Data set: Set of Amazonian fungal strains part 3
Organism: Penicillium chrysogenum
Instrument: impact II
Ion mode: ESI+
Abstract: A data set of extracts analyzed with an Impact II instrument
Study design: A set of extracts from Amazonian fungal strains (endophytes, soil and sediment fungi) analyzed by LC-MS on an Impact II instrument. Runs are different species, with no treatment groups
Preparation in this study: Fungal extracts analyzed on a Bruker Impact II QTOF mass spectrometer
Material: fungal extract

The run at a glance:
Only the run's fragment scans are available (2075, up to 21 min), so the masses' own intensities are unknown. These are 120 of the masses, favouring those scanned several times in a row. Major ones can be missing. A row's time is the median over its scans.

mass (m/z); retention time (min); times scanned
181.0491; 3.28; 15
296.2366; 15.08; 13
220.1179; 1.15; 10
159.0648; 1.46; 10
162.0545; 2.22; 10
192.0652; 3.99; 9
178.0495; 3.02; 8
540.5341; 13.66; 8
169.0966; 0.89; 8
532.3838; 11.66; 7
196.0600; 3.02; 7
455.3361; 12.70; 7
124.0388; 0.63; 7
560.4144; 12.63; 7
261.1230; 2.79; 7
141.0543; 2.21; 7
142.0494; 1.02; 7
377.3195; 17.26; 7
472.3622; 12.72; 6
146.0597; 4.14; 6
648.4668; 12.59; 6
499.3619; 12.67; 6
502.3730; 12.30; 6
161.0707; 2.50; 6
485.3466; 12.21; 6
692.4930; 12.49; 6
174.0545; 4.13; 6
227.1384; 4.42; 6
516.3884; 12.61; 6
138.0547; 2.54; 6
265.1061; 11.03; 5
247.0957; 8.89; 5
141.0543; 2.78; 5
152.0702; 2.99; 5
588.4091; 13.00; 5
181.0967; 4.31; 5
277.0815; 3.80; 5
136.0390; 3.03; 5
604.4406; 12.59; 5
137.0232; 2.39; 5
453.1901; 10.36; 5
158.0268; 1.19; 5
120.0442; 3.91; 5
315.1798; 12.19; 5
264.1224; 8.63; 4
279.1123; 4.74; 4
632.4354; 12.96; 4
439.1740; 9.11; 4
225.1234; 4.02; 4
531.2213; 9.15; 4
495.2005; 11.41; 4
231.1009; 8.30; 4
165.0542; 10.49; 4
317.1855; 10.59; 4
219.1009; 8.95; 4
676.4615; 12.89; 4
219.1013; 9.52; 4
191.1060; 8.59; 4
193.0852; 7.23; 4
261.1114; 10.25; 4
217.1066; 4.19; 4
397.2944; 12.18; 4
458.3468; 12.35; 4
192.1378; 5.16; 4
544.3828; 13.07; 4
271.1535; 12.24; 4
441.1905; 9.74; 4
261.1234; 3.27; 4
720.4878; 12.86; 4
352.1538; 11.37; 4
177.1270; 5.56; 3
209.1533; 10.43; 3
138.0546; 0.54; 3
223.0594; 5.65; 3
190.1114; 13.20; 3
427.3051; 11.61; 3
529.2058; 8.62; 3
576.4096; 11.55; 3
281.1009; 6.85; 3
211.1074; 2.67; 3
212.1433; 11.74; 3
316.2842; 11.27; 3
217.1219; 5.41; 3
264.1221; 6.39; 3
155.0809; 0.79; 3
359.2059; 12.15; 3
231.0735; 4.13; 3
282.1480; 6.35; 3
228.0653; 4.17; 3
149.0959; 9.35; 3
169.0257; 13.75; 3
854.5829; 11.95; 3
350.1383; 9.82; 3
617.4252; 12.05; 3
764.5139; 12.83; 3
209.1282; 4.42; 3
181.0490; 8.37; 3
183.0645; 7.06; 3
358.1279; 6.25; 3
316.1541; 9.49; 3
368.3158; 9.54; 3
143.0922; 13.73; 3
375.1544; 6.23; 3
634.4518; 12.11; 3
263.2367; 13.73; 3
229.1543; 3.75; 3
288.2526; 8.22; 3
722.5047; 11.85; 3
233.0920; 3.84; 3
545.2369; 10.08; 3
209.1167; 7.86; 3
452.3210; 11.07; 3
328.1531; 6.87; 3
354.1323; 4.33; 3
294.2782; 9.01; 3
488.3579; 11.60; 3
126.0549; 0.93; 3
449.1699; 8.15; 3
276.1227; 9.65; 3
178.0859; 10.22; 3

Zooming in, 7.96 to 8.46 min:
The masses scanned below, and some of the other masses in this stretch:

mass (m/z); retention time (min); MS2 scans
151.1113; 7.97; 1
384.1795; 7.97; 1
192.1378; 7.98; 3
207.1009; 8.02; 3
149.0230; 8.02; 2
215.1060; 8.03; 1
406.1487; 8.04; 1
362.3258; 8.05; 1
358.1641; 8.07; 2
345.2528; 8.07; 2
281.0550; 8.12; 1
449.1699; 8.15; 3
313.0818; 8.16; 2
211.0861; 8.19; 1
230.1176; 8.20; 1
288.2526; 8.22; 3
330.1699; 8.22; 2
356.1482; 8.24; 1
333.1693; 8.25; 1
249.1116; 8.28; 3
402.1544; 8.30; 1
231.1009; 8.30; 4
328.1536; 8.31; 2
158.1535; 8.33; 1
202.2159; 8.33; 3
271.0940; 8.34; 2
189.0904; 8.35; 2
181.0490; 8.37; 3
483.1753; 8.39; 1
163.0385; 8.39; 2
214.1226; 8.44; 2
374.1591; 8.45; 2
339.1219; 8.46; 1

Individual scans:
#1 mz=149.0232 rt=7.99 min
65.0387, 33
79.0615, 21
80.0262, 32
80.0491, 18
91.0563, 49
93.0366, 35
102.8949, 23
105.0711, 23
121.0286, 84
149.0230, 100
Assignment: Neutral losses: CO to 121.0286. The ion is C8H5O3+.

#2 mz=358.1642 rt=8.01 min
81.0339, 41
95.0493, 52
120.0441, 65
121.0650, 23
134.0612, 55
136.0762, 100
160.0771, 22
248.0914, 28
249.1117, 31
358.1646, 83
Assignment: Ion formula probably C20H24NO5+. Confidence 0.83.

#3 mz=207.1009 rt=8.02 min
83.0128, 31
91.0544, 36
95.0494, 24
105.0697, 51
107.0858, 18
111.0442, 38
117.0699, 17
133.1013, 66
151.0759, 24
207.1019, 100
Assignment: Likely formula C12H14O3 ([M+H]+, ion C12H15O3+). Confidence 0.95. Class: Pyrans.

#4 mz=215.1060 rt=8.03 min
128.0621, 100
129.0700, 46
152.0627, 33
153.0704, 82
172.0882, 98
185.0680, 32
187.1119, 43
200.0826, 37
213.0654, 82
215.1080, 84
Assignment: The ion is C14H15O2+. Confidence 1.00.

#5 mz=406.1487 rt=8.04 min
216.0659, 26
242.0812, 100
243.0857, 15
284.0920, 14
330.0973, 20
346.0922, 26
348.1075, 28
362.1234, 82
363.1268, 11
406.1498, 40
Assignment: Likely formula C20H23NO8 ([M+H]+, ion C20H24NO8+). Confidence 0.90.

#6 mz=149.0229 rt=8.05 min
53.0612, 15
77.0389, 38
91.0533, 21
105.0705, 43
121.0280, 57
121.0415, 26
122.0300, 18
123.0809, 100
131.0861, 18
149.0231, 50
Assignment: Neutral losses: CO to 121.0280. Ion formula probably C8H5O3+. Some main peaks are unassigned, so the spectrum may be mixed.

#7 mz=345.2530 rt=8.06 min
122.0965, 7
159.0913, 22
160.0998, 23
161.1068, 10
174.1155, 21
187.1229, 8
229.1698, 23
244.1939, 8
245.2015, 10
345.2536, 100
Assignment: C21H33N2O2+ fits the precursor's mass; [M+H]+ of C21H32N2O2. Structure not assigned.

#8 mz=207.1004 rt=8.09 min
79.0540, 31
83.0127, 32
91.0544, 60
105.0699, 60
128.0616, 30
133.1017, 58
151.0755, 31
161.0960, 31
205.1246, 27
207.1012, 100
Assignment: Likely formula C12H14O3 ([M+H]+, ion C12H15O3+). Confidence 0.91.

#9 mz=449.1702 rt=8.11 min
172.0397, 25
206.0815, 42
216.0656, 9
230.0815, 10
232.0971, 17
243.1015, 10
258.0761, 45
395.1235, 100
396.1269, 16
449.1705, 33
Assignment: Likely formula C25H24N2O6 ([M+H]+, ion C25H25N2O6+). Confidence 0.77.

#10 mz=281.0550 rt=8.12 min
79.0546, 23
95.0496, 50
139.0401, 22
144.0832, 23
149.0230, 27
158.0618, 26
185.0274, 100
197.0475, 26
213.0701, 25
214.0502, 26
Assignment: Fragments with one fitting formula: 95.0496 C6H7O+, 79.0546 C6H7+. Formula: undetermined. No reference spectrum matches.

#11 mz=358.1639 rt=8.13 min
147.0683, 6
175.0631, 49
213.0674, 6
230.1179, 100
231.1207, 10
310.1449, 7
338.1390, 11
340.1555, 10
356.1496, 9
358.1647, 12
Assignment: The ion is C20H24NO5+. Confidence 0.99.

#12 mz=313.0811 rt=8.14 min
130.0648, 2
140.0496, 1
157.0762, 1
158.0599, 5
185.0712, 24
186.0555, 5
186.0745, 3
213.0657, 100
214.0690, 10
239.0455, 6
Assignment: Ion formula probably C16H13N2O5+. Confidence 0.51.

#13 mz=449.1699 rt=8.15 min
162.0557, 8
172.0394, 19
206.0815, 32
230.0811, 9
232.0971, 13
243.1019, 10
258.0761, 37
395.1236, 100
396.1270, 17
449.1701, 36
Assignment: Likely formula C25H24N2O6 ([M+H]+, ion C25H25N2O6+). Confidence 0.77.

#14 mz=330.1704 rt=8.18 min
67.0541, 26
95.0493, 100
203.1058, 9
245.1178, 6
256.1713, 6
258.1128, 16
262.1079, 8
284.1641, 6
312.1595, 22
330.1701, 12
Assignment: Ion formula probably C19H24NO4+. Confidence 0.60.

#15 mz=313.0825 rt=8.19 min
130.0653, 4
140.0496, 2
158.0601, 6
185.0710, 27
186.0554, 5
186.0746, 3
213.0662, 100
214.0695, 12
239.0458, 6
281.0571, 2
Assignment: Ion formula probably C16H13N2O5+. Confidence 0.51.

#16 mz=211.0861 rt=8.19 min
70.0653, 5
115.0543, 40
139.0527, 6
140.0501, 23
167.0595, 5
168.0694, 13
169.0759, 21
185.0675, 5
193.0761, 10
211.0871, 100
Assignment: Neutral losses: H2O to 193.0761, C2H2O to 169.0759. [M+H]+ of C13H10N2O; a weak lead is 1-acetyl beta carboline, CC(=O)c1nccc2c1[nH]c1ccccc12 or something close to it. Confidence 0.56.
Candidates for C13H10N2O [M+H]+, with the chance of each:
1-acetyl beta carboline, CC(=O)c1nccc2c1[nH]c1ccccc12, p=46%
1-(1H-perimidin-2-yl)ethanone, CC(=O)C1=Nc2cccc3cccc(c23)N1, p=6%
1-(9H-pyrido[3,4-b]indol-4-yl)ethanone, CC(=O)c1cncc2[nH]c3ccccc3c12, p=3%
other, p=45%

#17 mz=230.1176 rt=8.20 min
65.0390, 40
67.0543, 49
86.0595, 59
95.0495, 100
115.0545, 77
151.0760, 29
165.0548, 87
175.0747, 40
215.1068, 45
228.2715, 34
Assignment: Ion formula probably C14H16NO2+. Confidence 0.69.

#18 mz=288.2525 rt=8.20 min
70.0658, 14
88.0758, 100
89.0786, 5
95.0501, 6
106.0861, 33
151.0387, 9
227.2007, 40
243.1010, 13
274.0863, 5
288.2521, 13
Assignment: [M+H]+ of C16H33NO3; a weak lead is Lauryl diethanolamide, CCCCCCCCCCCC(=O)N(CCO)CCO or something close to it. Confidence 0.58.

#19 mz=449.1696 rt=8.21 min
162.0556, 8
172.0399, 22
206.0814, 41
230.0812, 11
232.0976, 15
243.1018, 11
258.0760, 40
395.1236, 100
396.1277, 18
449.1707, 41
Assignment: Likely formula C25H24N2O6 ([M+H]+, ion C25H25N2O6+). Confidence 0.77.

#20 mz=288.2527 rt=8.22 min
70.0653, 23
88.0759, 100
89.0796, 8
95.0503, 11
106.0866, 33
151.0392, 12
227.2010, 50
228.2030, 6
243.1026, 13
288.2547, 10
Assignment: Formula C16H33NO3, ion [M+H]+. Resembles Lauryl diethanolamide (CCCCCCCCCCCC(=O)N(CCO)CCO) but not peak for peak; possibly an isomer. Chain, branch and double-bond positions are not determined. Belongs to Lipids and lipid-like molecules > Fatty Acyls.

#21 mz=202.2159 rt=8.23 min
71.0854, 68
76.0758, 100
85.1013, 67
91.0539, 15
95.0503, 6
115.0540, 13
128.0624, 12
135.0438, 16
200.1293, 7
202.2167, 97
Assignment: Likely formula C12H27NO ([M+H]+, ion C12H28NO+). Confidence 0.84.

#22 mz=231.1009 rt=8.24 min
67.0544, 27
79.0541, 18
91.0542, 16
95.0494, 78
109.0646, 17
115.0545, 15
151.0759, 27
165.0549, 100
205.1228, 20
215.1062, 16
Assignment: The ion is C14H15O3+. Confidence 1.00.

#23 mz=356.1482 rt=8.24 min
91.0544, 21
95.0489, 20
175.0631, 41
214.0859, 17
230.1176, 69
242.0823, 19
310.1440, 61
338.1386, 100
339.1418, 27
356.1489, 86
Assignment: Likely formula C20H21NO5 ([M+H]+, ion C20H22NO5+). Confidence 0.85.

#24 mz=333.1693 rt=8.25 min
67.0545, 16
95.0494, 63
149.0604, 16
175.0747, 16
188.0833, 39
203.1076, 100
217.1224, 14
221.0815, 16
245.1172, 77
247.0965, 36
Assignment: Likely formula C19H24O5 ([M+H]+, ion C19H25O5+). Confidence 0.82.
Candidates for C19H24O5 [M+H]+, with the chance of each:
Stasorbicillinoid B, CC=CC1CC(=O)c2c(O)c(C)c(O)c(C)c2C1C(=O)CC(C)O, p=10%
other, p=90%

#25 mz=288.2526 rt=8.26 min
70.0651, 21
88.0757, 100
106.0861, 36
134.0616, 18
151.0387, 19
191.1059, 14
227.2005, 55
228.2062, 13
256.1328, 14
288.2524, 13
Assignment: [M+H]+ of C16H33NO3; a weak lead is Lauryl diethanolamide, CCCCCCCCCCCC(=O)N(CCO)CCO or something close to it. Confidence 0.61. Class: Fatty Acyls.

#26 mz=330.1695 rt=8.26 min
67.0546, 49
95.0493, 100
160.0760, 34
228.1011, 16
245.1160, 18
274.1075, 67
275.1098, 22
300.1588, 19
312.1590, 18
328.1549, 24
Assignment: Likely formula C19H23NO4 ([M+H]+, ion C19H24NO4+). Confidence 0.84.

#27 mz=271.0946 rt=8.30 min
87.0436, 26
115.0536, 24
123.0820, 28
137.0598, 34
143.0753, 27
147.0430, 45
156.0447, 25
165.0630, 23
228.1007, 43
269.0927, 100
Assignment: The ion is C14H16NaO4+. Another ion of the same compound would help confirm this. Some main peaks are unassigned, so the spectrum may be mixed.

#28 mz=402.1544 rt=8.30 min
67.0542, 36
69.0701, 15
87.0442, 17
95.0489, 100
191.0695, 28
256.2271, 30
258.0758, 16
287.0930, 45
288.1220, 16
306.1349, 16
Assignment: Fragments with one fitting formula: 87.0442 C4H7O2+, 69.0701 C5H9+, 67.0542 C5H7+. Tentative formulas, best first: C21H24NO7+, score 0.60. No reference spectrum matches.

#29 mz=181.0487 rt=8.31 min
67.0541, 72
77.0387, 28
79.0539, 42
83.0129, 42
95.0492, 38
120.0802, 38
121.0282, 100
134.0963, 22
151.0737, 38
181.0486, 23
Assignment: Precursor ion composition C9H9O4+; no structure assigned.

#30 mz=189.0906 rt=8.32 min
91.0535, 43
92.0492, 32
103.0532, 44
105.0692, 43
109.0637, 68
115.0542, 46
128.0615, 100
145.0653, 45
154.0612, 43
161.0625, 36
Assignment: The ion is C12H13O2+.

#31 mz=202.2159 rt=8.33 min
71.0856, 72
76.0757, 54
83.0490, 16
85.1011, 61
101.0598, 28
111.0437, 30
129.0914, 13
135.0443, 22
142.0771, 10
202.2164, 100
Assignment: Likely formula C12H27NO ([M+H]+, ion C12H28NO+). Confidence 0.87.

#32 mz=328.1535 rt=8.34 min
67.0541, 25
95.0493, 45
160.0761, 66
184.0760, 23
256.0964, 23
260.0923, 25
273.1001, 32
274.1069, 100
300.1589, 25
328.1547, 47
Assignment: Likely formula C19H21NO4 ([M+H]+, ion C19H22NO4+). Confidence 0.83.

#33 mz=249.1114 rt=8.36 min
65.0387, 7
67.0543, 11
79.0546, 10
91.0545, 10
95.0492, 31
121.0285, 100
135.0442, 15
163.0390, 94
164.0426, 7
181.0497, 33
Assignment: The ion is C14H17O4+. Confidence 1.00.

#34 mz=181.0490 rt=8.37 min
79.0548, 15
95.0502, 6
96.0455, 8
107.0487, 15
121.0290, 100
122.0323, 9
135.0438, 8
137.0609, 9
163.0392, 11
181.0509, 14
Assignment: Likely formula C9H8O4 ([M+H]+, ion C9H9O4+). Confidence 0.92.

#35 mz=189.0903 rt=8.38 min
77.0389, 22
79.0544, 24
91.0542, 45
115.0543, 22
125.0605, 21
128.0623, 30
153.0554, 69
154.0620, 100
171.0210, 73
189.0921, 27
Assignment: Ion formula probably C12H13O2+.

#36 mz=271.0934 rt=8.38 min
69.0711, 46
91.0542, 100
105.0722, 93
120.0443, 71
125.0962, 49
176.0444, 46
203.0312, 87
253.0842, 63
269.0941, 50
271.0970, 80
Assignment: Neutral losses: H2O to 253.0842, C5H8 to 203.0312. Fragments with one fitting formula: 91.0542 C7H7+. Formula: undetermined. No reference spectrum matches.

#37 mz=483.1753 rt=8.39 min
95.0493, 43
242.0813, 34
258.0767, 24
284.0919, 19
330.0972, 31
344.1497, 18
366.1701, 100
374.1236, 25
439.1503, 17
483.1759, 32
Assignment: Tentative formulas, best first: C25H27N2O8+, score 0.12. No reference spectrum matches.

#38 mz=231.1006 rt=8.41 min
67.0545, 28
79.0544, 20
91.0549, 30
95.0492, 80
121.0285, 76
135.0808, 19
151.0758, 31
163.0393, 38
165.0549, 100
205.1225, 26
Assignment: The ion is C14H15O3+. Confidence 1.00.

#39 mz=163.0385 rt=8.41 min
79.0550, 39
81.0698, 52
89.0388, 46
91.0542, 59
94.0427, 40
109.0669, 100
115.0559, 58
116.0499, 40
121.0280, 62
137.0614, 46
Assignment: Neutral losses: C2H2O to 121.0280, C2H2O3 to 89.0388. The ion is C9H7O3+. Some main peaks are unassigned, so the spectrum may be mixed.

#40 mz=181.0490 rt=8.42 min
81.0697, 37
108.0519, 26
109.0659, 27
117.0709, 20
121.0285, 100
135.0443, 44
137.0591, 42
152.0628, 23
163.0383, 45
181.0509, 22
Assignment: The ion is C9H9O4+. Confidence 1.00.

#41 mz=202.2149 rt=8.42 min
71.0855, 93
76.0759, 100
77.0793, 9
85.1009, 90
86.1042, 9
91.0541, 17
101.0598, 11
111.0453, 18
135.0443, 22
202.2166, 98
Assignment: Likely formula C12H27NO ([M+H]+, ion C12H28NO+). Confidence 0.84.

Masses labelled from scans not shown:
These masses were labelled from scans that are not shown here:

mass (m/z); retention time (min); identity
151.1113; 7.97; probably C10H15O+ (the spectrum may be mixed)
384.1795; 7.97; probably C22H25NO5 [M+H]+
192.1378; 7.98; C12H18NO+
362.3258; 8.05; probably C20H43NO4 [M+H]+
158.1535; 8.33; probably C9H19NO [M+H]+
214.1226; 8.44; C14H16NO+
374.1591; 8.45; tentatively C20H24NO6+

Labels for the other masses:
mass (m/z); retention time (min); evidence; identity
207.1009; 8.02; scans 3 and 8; probably C12H14O3 [M+H]+
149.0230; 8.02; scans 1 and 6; probably C8H5O3+
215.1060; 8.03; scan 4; C14H15O2+
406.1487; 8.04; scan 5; probably C20H23NO8 [M+H]+
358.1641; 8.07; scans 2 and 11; tentatively C20H24NO5+
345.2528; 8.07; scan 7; probably C21H32N2O2 [M+H]+
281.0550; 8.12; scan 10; unlabelled
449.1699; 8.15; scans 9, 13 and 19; probably C25H24N2O6 [M+H]+
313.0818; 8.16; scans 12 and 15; tentatively C16H13N2O5+
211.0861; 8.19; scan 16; tentatively 1-acetyl beta carboline or an isomer, C13H10N2O [M+H]+
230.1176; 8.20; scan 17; tentatively C14H16NO2+
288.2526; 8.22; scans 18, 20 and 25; tentatively Lauryl diethanolamide or an isomer, C16H33NO3 [M+H]+, usually a lab contaminant
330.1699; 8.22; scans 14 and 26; probably C19H23NO4 [M+H]+
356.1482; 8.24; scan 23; probably C20H21NO5 [M+H]+
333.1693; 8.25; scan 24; probably C19H24O5 [M+H]+
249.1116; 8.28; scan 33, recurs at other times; C14H17O4+ (perhaps background, or a peak's tail)
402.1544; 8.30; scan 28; unlabelled
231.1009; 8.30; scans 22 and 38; C14H15O3+
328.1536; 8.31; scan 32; probably C19H21NO4 [M+H]+
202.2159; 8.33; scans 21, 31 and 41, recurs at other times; probably C12H27NO [M+H]+ (perhaps background, or a peak's tail)
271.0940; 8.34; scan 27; probably C14H16NaO4+ (the spectrum may be mixed)
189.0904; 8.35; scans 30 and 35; probably C12H13O2+
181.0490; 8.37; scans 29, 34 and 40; probably C9H8O4 [M+H]+
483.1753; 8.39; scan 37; unlabelled
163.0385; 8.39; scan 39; probably C9H7O3+ (the spectrum may be mixed)
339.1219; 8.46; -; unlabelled